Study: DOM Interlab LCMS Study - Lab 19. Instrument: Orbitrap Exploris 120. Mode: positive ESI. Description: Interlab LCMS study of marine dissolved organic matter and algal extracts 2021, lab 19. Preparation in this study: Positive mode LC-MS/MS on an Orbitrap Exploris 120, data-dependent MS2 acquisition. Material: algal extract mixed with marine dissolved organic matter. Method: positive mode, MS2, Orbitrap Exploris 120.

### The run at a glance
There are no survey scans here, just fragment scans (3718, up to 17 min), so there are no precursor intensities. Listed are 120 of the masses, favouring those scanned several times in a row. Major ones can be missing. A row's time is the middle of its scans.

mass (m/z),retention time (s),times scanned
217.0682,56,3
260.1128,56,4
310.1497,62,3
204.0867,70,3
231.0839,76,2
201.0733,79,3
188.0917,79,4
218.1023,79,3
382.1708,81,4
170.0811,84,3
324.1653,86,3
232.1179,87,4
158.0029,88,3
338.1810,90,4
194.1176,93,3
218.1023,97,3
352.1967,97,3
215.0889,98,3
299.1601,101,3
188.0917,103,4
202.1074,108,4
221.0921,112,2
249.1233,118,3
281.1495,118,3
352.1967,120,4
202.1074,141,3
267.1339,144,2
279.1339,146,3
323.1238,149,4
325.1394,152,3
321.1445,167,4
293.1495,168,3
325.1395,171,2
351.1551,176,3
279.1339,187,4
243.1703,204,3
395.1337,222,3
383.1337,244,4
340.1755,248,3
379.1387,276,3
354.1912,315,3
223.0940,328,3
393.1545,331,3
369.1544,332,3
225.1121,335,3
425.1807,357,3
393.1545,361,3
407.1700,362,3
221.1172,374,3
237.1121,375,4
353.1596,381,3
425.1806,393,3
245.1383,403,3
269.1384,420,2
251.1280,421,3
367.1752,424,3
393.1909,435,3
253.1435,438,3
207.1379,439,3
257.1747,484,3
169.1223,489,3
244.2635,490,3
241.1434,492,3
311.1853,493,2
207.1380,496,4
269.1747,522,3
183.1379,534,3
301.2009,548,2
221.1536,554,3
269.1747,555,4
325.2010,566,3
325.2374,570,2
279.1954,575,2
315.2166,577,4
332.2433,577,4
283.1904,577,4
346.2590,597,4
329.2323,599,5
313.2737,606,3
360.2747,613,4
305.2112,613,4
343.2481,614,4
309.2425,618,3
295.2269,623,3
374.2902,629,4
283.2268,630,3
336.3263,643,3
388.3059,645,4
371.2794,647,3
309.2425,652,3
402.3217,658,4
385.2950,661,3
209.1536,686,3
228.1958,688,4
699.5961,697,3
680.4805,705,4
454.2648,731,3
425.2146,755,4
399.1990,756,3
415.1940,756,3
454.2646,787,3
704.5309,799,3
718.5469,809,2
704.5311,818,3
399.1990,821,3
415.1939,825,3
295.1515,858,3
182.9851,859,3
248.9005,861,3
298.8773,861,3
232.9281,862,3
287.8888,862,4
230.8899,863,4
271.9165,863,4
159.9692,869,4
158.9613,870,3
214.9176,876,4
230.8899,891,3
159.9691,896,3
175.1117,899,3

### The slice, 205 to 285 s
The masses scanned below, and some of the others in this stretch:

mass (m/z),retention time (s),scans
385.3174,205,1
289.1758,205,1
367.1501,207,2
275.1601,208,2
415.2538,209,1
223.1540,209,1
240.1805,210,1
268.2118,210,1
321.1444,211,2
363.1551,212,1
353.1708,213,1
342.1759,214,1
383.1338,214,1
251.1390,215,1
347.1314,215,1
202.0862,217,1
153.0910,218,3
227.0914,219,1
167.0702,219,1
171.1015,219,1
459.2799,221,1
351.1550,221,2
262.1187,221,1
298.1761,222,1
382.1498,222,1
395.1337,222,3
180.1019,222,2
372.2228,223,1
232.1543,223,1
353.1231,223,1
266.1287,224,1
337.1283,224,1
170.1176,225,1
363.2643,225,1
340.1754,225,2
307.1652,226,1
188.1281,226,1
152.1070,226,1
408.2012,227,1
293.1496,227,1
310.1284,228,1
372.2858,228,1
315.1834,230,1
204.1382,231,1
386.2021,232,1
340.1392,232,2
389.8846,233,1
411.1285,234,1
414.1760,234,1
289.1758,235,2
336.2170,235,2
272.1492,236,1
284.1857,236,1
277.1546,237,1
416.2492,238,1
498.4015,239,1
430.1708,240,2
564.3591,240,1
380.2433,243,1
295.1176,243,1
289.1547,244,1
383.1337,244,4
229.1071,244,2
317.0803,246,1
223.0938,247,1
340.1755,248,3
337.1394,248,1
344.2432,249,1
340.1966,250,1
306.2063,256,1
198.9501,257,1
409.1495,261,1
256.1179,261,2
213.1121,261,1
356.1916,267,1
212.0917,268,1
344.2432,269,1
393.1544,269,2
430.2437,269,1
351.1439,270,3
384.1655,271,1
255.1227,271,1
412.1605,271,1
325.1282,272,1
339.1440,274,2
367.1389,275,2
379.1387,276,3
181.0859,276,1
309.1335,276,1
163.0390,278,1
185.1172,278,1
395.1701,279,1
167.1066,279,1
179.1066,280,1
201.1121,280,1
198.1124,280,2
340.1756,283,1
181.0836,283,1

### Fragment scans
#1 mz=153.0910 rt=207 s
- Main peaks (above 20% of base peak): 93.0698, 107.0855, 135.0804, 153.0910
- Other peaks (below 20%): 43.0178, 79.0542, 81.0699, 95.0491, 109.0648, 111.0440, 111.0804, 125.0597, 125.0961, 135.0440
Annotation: Composition C9H13O2+; not identified further. Confidence 1.00.
Annotated peaks:
43.0178 C2H3O+
79.0542 C6H7+ (loss of C3H6O2)
81.0699 C6H9+ (loss of C3H4O2)
93.0698 C7H9+ (loss of C2H4O2)
95.0491 C6H7O+ (loss of C3H6O)
107.0855 C8H11+ (loss of CH2O2)
109.0648 C7H9O+ (loss of C2H4O)
111.0440 C6H7O2+ (loss of C3H6)
111.0804 C7H11O+ (loss of C2H2O)
125.0597 C7H9O2+ (loss of C2H4)
125.0961 C8H13O+ (loss of CO)
135.0804 C9H11O+ (loss of H2O)
153.0910 C9H13O2+ precursor

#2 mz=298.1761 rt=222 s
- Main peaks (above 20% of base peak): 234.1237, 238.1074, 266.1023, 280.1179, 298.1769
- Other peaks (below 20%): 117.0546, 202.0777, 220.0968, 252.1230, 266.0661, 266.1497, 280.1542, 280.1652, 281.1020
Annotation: Ion formula probably C14H24N3O4+. Another ion of the same compound would help confirm this. Confidence 0.64.
Annotated peaks:
117.0546 C5H9O3+
220.0968 C12H14NO3+
234.1237 C12H16N3O2+
238.1074 C12H16NO4+ (loss of C2H8N2)
252.1230 C13H18NO4+ (loss of CH6N2)
266.1497 C13H20N3O3+ (loss of CH4O)
280.1652 C14H22N3O3+ (loss of H2O)
298.1769 C14H24N3O4+ precursor

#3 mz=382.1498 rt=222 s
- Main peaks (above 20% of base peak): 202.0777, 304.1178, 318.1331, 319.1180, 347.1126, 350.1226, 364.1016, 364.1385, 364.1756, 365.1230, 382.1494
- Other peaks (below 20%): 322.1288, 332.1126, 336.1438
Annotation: Composition C18H24NO8+; not identified further. Confidence 0.95.
Annotated peaks:
304.1178 C16H18NO5+ (loss of C2H6O3)
318.1331 C17H20NO5+ (loss of CH2O2 + H2O)
319.1180 C17H19O6+ (loss of CH5NO2)
322.1288 C16H20NO6+ (loss of C2H4O2)
332.1126 C17H18NO6+
336.1438 C17H22NO6+ (loss of CH2O2)
347.1126 C18H19O7+ (loss of H2O + NH3)
350.1226 C17H20NO7+ (loss of CH4O)
364.1385 C18H22NO7+ (loss of H2O)
365.1230 C18H21O8+ (loss of NH3)
382.1494 C18H24NO8+ precursor

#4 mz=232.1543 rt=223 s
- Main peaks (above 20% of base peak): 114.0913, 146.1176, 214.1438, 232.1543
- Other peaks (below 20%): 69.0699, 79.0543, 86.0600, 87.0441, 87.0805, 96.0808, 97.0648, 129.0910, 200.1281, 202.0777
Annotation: Composition C11H22NO4+; not identified further. Confidence 1.00.
Annotated peaks:
69.0699 C5H9+
87.0441 C4H7O2+
96.0808 C6H10N+
97.0648 C6H9O+
114.0913 C6H12NO+
129.0910 C7H13O2+
146.1176 C7H16NO2+ (loss of C4H6O2)
200.1281 C10H18NO3+ (loss of CH4O)
214.1438 C11H20NO3+ (loss of H2O)
232.1543 C11H22NO4+ precursor

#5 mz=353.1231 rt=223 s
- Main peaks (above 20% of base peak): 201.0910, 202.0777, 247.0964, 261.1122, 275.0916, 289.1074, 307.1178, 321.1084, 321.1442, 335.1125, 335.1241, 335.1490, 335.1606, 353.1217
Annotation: C17H21O8+; most likely C17H20O8 as [M+H]+. No structure assigned. Confidence 0.94.
Possible structures for C17H20O8 [M+H]+ (probability):
Perenniporide d, CCc1c(OC)cc2c(c1O)C(=O)CC1(OC)OC(=O)C(O)CC21O 0.27
none of these 0.73
Annotated peaks:
201.0910 C13H13O2+
247.0964 C14H15O4+
261.1122 C15H17O4+ (loss of C2H4O4)
275.0916 C15H15O5+ (loss of C2H6O3)
289.1074 C16H17O5+ (loss of CH2O2 + H2O)
307.1178 C16H19O6+ (loss of CH2O2)
335.1125 C17H19O7+ (loss of H2O)
353.1217 C17H21O8+ precursor

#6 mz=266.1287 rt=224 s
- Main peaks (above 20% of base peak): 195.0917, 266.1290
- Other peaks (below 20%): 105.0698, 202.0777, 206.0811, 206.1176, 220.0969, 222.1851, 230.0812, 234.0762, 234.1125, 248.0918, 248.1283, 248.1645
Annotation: Low-mass fragments fit 105.0698 C8H9+. No confident formula. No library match.

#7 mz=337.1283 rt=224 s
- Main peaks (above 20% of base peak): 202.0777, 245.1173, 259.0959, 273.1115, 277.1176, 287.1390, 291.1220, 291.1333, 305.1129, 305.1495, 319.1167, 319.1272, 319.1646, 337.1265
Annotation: Precursor loses H2O to 319.1167, CH2O2 to 291.1220, CH2O2 + H2O to 273.1115. No confident formula. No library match.

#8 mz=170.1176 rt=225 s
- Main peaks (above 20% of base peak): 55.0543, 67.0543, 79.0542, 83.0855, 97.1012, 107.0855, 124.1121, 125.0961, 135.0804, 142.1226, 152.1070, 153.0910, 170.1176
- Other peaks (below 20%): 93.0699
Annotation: Composition C9H16NO2+; not identified further. Confidence 1.00.
Annotated peaks:
55.0543 C4H7+
67.0543 C5H7+
79.0542 C6H7+ (loss of C3H9NO2)
83.0855 C6H11+ (loss of C3H5NO2)
93.0699 C7H9+ (loss of C2H7NO2)
97.1012 C7H13+ (loss of C2H3NO2)
107.0855 C8H11+ (loss of CH5NO2)
124.1121 C8H14N+ (loss of CH2O2)
125.0961 C8H13O+ (loss of CH3NO)
135.0804 C9H11O+ (loss of H2O + NH3)
142.1226 C8H16NO+ (loss of CO)
152.1070 C9H14NO+ (loss of H2O)
153.0910 C9H13O2+ (loss of NH3)
170.1176 C9H16NO2+ precursor

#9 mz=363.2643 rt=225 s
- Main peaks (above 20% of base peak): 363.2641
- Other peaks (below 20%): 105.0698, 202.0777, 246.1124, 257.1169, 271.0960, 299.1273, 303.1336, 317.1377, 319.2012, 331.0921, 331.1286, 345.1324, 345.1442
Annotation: Reads as calcium adduct ion (CaC15H39N4O3+). Confidence 0.66.

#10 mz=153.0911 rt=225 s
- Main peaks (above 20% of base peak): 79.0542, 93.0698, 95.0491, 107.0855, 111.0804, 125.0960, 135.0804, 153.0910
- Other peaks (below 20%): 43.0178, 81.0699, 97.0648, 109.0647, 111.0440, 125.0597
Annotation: Composition C9H13O2+; not identified further. Possibly formed in the source. Confidence 1.00.
Annotated peaks:
43.0178 C2H3O+
79.0542 C6H7+ (loss of C3H6O2)
81.0699 C6H9+ (loss of C3H4O2)
93.0698 C7H9+ (loss of C2H4O2)
95.0491 C6H7O+ (loss of C3H6O)
97.0648 C6H9O+ (loss of C3H4O)
107.0855 C8H11+ (loss of CH2O2)
109.0647 C7H9O+ (loss of C2H4O)
111.0440 C6H7O2+ (loss of C3H6)
111.0804 C7H11O+ (loss of C2H2O)
125.0597 C7H9O2+ (loss of C2H4)
125.0960 C8H13O+ (loss of CO)
135.0804 C9H11O+ (loss of H2O)
153.0910 C9H13O2+ precursor

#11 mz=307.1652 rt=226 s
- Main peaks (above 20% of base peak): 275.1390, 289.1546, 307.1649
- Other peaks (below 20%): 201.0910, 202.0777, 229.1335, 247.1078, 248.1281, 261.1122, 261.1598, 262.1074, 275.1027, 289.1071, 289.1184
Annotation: C16H23N2O4+; most likely C16H22N2O4 as [M+H]+. No structure assigned. Confidence 0.87.
Annotated peaks:
201.0910 C13H13O2+
229.1335 C14H17N2O+ (loss of C2H6O3)
247.1078 C13H15N2O3+ (loss of C3H8O)
248.1281 C14H18NO3+ (loss of C2H5NO)
261.1122 C15H17O4+ (loss of CH6N2)
261.1598 C15H21N2O2+ (loss of CH2O2)
262.1074 C14H16NO4+ (loss of C2H7N)
275.1390 C15H19N2O3+ (loss of CH4O)
289.1546 C16H21N2O3+ (loss of H2O)
307.1649 C16H23N2O4+ precursor

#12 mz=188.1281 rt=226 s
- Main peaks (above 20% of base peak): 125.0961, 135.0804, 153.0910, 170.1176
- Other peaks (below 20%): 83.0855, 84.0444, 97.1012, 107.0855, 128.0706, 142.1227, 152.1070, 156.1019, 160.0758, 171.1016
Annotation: [M+H]+ of C9H17NO3; best candidate, uncertain: 9-amino-9-oxononanoic acid, NC(=O)CCCCCCCC(=O)O. Confidence 0.50. Likely class: Fatty Acyls.
Possible structures for C9H17NO3 [M+H]+ (probability):
9-amino-9-oxononanoic acid, NC(=O)CCCCCCCC(=O)O 0.50
8-amino-7-oxononanoic acid, CC(N)C(=O)CCCCCC(=O)O 0.07
8-amino-2-methyl-8-oxooctanoic acid, CC(CCCCCC(N)=O)C(=O)O 0.05
none of these 0.38
Annotated peaks:
83.0855 C6H11+
84.0444 C4H6NO+
97.1012 C7H13+ (loss of C2H5NO3)
107.0855 C8H11+
125.0961 C8H13O+ (loss of CH5NO2)
128.0706 C6H10NO2+ (loss of C3H8O)
135.0804 C9H11O+ (loss of 2 H2O + NH3)
142.1227 C8H16NO+ (loss of CH2O2)
152.1070 C9H14NO+ (loss of 2 H2O)
153.0910 C9H13O2+ (loss of H2O + NH3)
156.1019 C8H14NO2+ (loss of CH4O)
170.1176 C9H16NO2+ (loss of H2O)
171.1016 C9H15O3+ (loss of NH3)

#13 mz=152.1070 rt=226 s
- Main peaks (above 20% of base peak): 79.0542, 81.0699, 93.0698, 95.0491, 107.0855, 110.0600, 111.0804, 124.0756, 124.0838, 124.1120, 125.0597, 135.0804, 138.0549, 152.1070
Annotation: Elutes with scan 12, and the two masses fit one molecule, C9H17NO3, as [M+H]+ there and [M+H-2H2O]+ here. The ion is then C9H14NO+.
Annotated peaks:
79.0542 C6H7+ (loss of C3H7NO)
81.0699 C6H9+ (loss of C3H5NO)
93.0698 C7H9+ (loss of C2H5NO)
95.0491 C6H7O+ (loss of C3H7N)
107.0855 C8H11+ (loss of CH3NO)
110.0600 C6H8NO+ (loss of C3H6)
111.0804 C7H11O+ (loss of C2H3N)
124.0756 C7H10NO+ (loss of C2H4)
124.1120 C8H14N+ (loss of CO)
135.0804 C9H11O+ (loss of NH3)
152.1070 C9H14NO+ precursor

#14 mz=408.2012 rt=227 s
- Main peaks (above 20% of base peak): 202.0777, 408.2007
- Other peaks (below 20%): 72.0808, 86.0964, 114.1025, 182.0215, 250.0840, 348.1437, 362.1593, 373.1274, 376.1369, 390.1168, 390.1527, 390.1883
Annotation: Precursor loses C2H6O to 362.1593. Low-mass fragments fit 114.1025 C5H12N3+, 86.0964 C5H12N+, 72.0808 C4H10N+. Often a marker: 86.0964 (leucine or isoleucine immonium); isomers are possible. No confident formula. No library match.

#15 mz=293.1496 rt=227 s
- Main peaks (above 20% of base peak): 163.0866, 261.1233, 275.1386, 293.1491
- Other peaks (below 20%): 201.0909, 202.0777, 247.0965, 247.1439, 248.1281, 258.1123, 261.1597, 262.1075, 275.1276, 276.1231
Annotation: Composition C15H21N2O4+; not identified further. Confidence 0.91.
Annotated peaks:
163.0866 C9H11N2O+
201.0909 C13H13O2+ (loss of C2H8N2O2)
247.0965 C14H15O4+ (loss of CH6N2)
247.1439 C14H19N2O2+ (loss of CH2O2)
248.1281 C14H18NO3+ (loss of CH3NO)
258.1123 C15H16NO3+ (loss of H2O + NH3)
261.1233 C14H17N2O3+ (loss of CH4O)
262.1075 C14H16NO4+ (loss of CH5N)
275.1386 C15H19N2O3+ (loss of H2O)
276.1231 C15H18NO4+ (loss of NH3)
293.1491 C15H21N2O4+ precursor

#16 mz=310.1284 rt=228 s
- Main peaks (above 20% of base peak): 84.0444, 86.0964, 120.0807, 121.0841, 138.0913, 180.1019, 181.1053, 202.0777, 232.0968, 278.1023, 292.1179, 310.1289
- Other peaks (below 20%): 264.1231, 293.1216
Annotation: C15H20NO6+; most likely C15H19NO6 as [M+H]+. No structure assigned. Confidence 0.83.
Annotated peaks:
84.0444 C4H6NO+
86.0964 C5H12N+
120.0807 C8H10N+
138.0913 C8H12NO+
180.1019 C10H14NO2+
232.0968 C13H14NO3+ (loss of C2H6O3)
264.1231 C14H18NO4+ (loss of CH2O2)
278.1023 C14H16NO5+ (loss of CH4O)
292.1179 C15H18NO5+ (loss of H2O)
310.1289 C15H20NO6+ precursor

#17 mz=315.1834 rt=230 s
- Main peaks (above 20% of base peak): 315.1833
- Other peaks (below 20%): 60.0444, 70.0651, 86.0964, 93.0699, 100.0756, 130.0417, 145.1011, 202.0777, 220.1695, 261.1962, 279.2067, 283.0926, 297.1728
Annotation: Precursor loses H2O to 297.1728, HCl to 279.2067. Low-mass fragments fit 145.1011 C11H13+, 100.0756 C5H10NO+, 93.0699 C7H9+, 86.0964 C5H12N+, 70.0651 C4H8N+, 60.0444 C2H6NO+. Often a marker: 86.0964 (leucine or isoleucine immonium), 70.0651 (proline immonium); isomers are possible. No confident formula. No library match.

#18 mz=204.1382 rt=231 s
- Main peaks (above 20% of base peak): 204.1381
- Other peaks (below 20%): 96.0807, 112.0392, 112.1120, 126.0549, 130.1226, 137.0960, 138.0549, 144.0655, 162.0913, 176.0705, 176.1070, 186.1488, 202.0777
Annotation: Ion formula probably C13H18NO+. This spectrum alone may not be enough to confirm it.

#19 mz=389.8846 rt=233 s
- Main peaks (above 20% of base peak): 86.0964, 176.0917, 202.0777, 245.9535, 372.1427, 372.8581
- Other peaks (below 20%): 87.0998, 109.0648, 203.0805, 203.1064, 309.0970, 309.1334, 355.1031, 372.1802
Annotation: Precursor loses NH3 to 372.8581. Low-mass fragments fit 109.0648 C7H9O+, 86.0964 C5H12N+. Often a marker: 86.0964 (leucine or isoleucine immonium); isomers are possible. No confident formula. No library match.

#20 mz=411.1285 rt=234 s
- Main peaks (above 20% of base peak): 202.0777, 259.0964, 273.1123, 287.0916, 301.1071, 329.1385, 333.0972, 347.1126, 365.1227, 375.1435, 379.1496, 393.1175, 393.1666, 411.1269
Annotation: Precursor loses H2O to 393.1175, CH2O2 to 365.1227, CH2O2 + H2O to 347.1126. No confident formula. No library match.

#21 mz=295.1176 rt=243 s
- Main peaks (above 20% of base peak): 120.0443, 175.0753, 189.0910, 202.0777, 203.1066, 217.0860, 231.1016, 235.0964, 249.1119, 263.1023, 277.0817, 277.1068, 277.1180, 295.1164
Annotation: C15H19O6+; most likely C15H18O6 as [M+H]+. No structure assigned. Confidence 0.91.
Annotated peaks:
175.0753 C11H11O2+
189.0910 C12H13O2+
203.1066 C13H15O2+ (loss of C2H4O4)
217.0860 C13H13O3+ (loss of C2H6O3)
231.1016 C14H15O3+ (loss of CH2O2 + H2O)
235.0964 C13H15O4+ (loss of C2H4O2)
249.1119 C14H17O4+ (loss of CH2O2)
277.1068 C15H17O5+ (loss of H2O)
295.1164 C15H19O6+ precursor

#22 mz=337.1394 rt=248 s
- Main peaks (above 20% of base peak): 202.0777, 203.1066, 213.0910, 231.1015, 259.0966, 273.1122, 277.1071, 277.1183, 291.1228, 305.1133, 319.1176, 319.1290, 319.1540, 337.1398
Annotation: Ion formula probably C16H21N2O6+. This spectrum alone may not be enough to confirm it. Confidence 0.60.
Annotated peaks:
203.1066 C13H15O2+
213.0910 C14H13O2+
231.1015 C14H15O3+
259.0966 C15H15O4+ (loss of CH6N2O2)
277.1071 C15H17O5+ (loss of CH4N2O)
277.1183 C14H17N2O4+ (loss of C2H4O2)
305.1133 C15H17N2O5+ (loss of CH4O)
319.1290 C16H19N2O5+ (loss of H2O)
337.1398 C16H21N2O6+ precursor

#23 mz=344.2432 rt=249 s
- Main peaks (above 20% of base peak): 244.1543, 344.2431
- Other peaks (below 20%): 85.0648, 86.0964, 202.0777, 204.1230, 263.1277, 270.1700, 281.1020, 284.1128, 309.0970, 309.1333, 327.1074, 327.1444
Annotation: Ion formula probably C18H34NO5+.

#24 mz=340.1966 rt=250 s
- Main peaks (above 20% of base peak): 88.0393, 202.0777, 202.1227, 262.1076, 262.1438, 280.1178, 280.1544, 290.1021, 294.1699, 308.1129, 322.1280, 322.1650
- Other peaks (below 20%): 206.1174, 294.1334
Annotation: Low-mass fragments fit 88.0393 C3H6NO2+. No confident formula. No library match.

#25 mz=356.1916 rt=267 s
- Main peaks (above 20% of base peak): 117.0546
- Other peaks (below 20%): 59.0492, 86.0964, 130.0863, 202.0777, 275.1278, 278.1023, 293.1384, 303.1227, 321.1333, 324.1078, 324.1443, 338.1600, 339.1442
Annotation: [M+NH4]+ of C14H26O9; a weak lead is COC(=O)COCCOCCOCCOCCOCC(=O)OC or something close to it. Confidence 0.50.
Possible structures for C14H26O9 [M+NH4]+ (probability):
COC(=O)COCCOCCOCCOCCOCC(=O)OC 0.22
O=C(O)CCOCCOCCOCCOCCOCCC(=O)O 0.09
none of these 0.69
Annotated peaks:
59.0492 C3H7O+
117.0546 C5H9O3+

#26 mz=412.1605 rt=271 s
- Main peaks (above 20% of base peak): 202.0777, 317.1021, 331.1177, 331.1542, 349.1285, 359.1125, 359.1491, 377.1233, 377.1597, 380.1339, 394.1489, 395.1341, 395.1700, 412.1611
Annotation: Ion formula probably C19H26NO9+. Confidence 0.76.
Annotated peaks:
317.1021 C17H17O6+
331.1177 C18H19O6+
349.1285 C18H21O7+ (loss of CH5NO2)
359.1125 C19H19O7+ (loss of 2 H2O + NH3)
377.1233 C19H21O8+ (loss of H2O + NH3)
380.1339 C18H22NO8+ (loss of CH4O)
394.1489 C19H24NO8+ (loss of H2O)
395.1341 C19H23O9+ (loss of NH3)
412.1611 C19H26NO9+ precursor

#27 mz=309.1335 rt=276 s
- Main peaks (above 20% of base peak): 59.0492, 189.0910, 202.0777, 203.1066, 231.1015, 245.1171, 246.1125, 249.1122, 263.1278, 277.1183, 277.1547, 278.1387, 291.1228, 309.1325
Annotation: Ion formula probably C16H21O6+. Confidence 0.83.
Annotated peaks:
59.0492 C3H7O+
189.0910 C12H13O2+
203.1066 C13H15O2+
231.1015 C14H15O3+ (loss of C2H6O3)
245.1171 C15H17O3+ (loss of CH2O2 + H2O)
249.1122 C14H17O4+ (loss of C2H4O2)
263.1278 C15H19O4+ (loss of CH2O2)
291.1228 C16H19O5+ (loss of H2O)
309.1325 C16H21O6+ precursor

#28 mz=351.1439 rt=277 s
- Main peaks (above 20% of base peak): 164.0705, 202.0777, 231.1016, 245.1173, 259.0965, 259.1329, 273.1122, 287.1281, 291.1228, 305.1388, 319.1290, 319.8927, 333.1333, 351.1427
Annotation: Composition C18H23O7+; not identified further. Confidence 0.98.
Annotated peaks:
231.1016 C14H15O3+
245.1173 C15H17O3+
259.0965 C15H15O4+ (loss of C3H8O3)
259.1329 C16H19O3+ (loss of C2H4O4)
273.1122 C16H17O4+ (loss of C2H6O3)
287.1281 C17H19O4+ (loss of CH2O2 + H2O)
291.1228 C16H19O5+ (loss of C2H4O2)
305.1388 C17H21O5+ (loss of CH2O2)
333.1333 C18H21O6+ (loss of H2O)
351.1427 C18H23O7+ precursor

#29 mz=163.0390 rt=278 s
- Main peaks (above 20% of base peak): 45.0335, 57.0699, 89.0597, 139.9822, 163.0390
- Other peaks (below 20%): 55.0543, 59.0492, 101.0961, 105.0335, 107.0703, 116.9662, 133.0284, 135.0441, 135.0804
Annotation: Ion formula probably C9H7O3+.

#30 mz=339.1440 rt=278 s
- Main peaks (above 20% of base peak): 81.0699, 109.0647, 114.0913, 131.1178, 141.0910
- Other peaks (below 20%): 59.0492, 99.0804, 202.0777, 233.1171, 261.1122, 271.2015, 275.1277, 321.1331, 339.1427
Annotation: C17H23O7+; most likely C17H22O7 as [M+H]+. No structure assigned. Confidence 0.83.
Annotated peaks:
59.0492 C3H7O+
81.0699 C6H9+
99.0804 C6H11O+
109.0647 C7H9O+
141.0910 C8H13O2+
233.1171 C14H17O3+
261.1122 C15H17O4+ (loss of C2H6O3)
275.1277 C16H19O4+ (loss of CH2O2 + H2O)
321.1331 C17H21O6+ (loss of H2O)
339.1427 C17H23O7+ precursor

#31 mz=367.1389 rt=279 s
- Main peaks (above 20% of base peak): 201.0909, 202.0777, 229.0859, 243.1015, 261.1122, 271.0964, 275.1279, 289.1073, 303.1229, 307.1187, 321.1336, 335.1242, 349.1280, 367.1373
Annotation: C18H23O8+; most likely C18H22O8 as [M+H]+. No structure assigned. Confidence 0.90.
Annotated peaks:
201.0909 C13H13O2+
229.0859 C14H13O3+
243.1015 C15H15O3+
261.1122 C15H17O4+
271.0964 C16H15O4+
275.1279 C16H19O4+ (loss of C2H4O4)
289.1073 C16H17O5+ (loss of C2H6O3)
303.1229 C17H19O5+ (loss of CH2O2 + H2O)
321.1336 C17H21O6+ (loss of CH2O2)
349.1280 C18H21O7+ (loss of H2O)
367.1373 C18H23O8+ precursor

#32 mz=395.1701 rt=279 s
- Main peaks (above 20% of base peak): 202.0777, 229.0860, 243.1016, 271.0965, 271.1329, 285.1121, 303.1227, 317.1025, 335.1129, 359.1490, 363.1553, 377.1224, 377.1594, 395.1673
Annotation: C20H27O8+; most likely C20H26O8 as [M+H]+. No structure assigned. Confidence 0.94.
Annotated peaks:
229.0860 C14H13O3+
243.1016 C15H15O3+
271.1329 C17H19O3+
285.1121 C17H17O4+
303.1227 C17H19O5+ (loss of C3H8O3)
317.1025 C17H17O6+
335.1129 C17H19O7+ (loss of C3H8O)
359.1490 C20H23O6+ (loss of 2 H2O)
377.1594 C20H25O7+ (loss of H2O)
395.1673 C20H27O8+ precursor

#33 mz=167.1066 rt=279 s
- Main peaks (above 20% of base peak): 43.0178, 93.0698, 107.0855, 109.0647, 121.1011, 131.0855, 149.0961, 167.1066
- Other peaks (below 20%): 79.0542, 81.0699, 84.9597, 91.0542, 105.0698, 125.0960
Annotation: Composition C10H15O2+; not identified further. Confidence 1.00.
Annotated peaks:
43.0178 C2H3O+
79.0542 C6H7+ (loss of C4H8O2)
81.0699 C6H9+ (loss of C4H6O2)
91.0542 C7H7+ (loss of C3H8O2)
93.0698 C7H9+ (loss of C3H6O2)
105.0698 C8H9+ (loss of C2H6O2)
107.0855 C8H11+ (loss of C2H4O2)
109.0647 C7H9O+ (loss of C3H6O)
125.0960 C8H13O+ (loss of C2H2O)
131.0855 C10H11+ (loss of 2 H2O)
149.0961 C10H13O+ (loss of H2O)
167.1066 C10H15O2+ precursor

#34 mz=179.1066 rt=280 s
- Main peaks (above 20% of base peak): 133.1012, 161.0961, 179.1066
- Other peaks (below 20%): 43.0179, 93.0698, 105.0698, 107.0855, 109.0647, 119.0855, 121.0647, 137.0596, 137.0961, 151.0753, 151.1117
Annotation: Composition C11H15O2+; not identified further. Confidence 1.00.
Annotated peaks:
43.0179 C2H3O+
93.0698 C7H9+ (loss of C4H6O2)
105.0698 C8H9+ (loss of C3H6O2)
107.0855 C8H11+ (loss of C3H4O2)
109.0647 C7H9O+ (loss of C4H6O)
119.0855 C9H11+ (loss of C2H4O2)
121.0647 C8H9O+ (loss of C3H6O)
133.1012 C10H13+ (loss of CH2O2)
137.0596 C8H9O2+ (loss of C3H6)
137.0961 C9H13O+ (loss of C2H2O)
151.0753 C9H11O2+ (loss of C2H4)
151.1117 C10H15O+ (loss of CO)
161.0961 C11H13O+ (loss of H2O)
179.1066 C11H15O2+ precursor

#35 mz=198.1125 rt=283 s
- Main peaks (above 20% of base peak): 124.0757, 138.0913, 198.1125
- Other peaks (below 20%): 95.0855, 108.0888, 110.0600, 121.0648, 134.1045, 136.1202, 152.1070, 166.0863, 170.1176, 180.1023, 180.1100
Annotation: C10H16NO3+; most likely C10H15NO3 as [M+H]+. No structure assigned. Confidence 0.73.
Annotated peaks:
124.0757 C7H10NO+ (loss of C3H6O2)
138.0913 C8H12NO+ (loss of C2H4O2)
166.0863 C9H12NO2+ (loss of CH4O)
198.1125 C10H16NO3+ precursor

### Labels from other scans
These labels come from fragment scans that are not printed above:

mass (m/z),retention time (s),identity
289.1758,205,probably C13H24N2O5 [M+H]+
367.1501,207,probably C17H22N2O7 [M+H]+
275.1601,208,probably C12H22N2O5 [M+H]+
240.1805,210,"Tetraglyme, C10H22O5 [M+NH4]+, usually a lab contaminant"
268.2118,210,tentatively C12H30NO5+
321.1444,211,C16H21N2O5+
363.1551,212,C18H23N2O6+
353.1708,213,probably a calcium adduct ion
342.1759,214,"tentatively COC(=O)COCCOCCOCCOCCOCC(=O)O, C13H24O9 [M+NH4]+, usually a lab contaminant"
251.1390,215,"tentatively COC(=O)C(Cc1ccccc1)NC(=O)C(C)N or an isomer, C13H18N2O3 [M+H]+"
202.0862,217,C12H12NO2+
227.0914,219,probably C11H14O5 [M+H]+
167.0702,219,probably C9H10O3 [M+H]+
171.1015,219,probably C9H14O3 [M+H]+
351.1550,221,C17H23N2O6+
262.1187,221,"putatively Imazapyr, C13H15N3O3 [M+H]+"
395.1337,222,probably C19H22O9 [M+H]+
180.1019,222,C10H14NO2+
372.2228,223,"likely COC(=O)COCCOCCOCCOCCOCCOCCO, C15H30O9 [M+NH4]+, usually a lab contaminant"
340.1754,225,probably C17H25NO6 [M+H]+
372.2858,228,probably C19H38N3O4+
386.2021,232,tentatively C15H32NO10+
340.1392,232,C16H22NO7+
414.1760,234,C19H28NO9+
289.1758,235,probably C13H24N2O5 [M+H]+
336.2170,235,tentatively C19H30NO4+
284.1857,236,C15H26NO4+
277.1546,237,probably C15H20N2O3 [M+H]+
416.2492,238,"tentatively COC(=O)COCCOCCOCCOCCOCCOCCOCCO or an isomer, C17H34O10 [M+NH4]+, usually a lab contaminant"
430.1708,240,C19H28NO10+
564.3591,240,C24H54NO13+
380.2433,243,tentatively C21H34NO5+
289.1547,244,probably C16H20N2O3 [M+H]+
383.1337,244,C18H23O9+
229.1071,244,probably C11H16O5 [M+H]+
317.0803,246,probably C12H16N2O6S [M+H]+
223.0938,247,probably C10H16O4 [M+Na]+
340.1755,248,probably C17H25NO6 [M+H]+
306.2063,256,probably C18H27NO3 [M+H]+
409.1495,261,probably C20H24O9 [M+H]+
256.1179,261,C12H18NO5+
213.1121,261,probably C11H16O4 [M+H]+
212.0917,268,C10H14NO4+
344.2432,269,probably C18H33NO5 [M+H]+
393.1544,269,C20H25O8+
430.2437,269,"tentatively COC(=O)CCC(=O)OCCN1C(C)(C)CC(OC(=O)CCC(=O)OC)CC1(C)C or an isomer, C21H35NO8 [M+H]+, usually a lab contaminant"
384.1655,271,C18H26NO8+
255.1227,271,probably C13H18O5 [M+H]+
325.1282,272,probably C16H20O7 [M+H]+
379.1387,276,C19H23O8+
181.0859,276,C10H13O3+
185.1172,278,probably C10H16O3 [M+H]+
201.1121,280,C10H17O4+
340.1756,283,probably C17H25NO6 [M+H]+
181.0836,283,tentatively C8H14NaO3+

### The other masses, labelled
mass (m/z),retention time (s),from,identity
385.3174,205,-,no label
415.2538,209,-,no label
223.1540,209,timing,"probably [M+H]+ of the molecule that gives 240.1805 (Tetraglyme), usually a lab contaminant"
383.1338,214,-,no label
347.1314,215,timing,"probably [M+Na]+ of the molecule that gives 342.1759 (tentatively COC(=O)COCCOCCOCCOCCOCC(=O)O), usually a lab contaminant"
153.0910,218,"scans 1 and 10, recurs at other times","C9H13O2+ (perhaps background, or a peak's tail)"
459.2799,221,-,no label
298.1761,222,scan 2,tentatively C14H24N3O4+
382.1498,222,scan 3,C18H24NO8+
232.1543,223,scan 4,C11H22NO4+
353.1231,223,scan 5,probably C17H20O8 [M+H]+
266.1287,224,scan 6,no label
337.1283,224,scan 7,no label
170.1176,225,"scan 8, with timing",probably [M+H-H2O]+ of the molecule that gives 188.1281 (tentatively 9-amino-9-oxononanoic acid)
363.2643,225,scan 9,probably a calcium adduct ion
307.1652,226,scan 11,probably C16H22N2O4 [M+H]+
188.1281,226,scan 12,"tentatively 9-amino-9-oxononanoic acid, C9H17NO3 [M+H]+"
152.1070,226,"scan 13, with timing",probably [M+H-2H2O]+ of the molecule that gives 188.1281 (tentatively 9-amino-9-oxononanoic acid)
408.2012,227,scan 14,no label
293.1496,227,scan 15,C15H21N2O4+
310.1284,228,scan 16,probably C15H19NO6 [M+H]+
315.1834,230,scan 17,no label
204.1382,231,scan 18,tentatively C13H18NO+
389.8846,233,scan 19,no label
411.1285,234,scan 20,no label
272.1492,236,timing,probably [M+H-NH3]+ of the molecule that gives 289.1758 (C13H24N2O5)
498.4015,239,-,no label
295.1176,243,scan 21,probably C15H18O6 [M+H]+
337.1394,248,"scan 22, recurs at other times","tentatively C16H21N2O6+ (perhaps background, or a peak's tail)"
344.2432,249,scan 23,tentatively C18H34NO5+
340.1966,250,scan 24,no label
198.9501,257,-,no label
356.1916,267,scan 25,"tentatively COC(=O)COCCOCCOCCOCCOCC(=O)OC or an isomer, C14H26O9 [M+NH4]+, usually a lab contaminant"
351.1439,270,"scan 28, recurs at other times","C18H23O7+ (perhaps background, or a peak's tail)"
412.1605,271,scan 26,tentatively C19H26NO9+
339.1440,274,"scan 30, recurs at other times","probably C17H22O7 [M+H]+ (perhaps background, or a peak's tail)"
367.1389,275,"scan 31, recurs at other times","probably C18H22O8 [M+H]+ (perhaps background, or a peak's tail)"
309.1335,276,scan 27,tentatively C16H21O6+
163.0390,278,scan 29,tentatively C9H7O3+
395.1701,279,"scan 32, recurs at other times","probably C20H26O8 [M+H]+ (perhaps background, or a peak's tail)"
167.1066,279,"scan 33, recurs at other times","C10H15O2+ (perhaps background, or a peak's tail)"
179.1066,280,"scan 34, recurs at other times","C11H15O2+ (perhaps background, or a peak's tail)"
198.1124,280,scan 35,probably C10H15NO3 [M+H]+

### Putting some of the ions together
- At 210 s, 2 masses probably come from one molecule, Tetraglyme (C10H22O5), usually a lab contaminant: 240.1805 [M+NH4]+ and 223.1540 [M+H]+.
- At 214 s, 2 masses probably come from one molecule, tentatively COC(=O)COCCOCCOCCOCCOCC(=O)O (C13H24O9), usually a lab contaminant: 342.1759 [M+NH4]+ and 347.1314 [M+Na]+.
- At 226 s, 3 masses probably come from one molecule, tentatively 9-amino-9-oxononanoic acid (C9H17NO3): 188.1281 [M+H]+, 170.1176 [M+H-H2O]+ and 152.1070 [M+H-2H2O]+.
- At 235 s, 2 masses probably come from one molecule, C13H24N2O5: 289.1758 [M+H]+ and 272.1492 [M+H-NH3]+.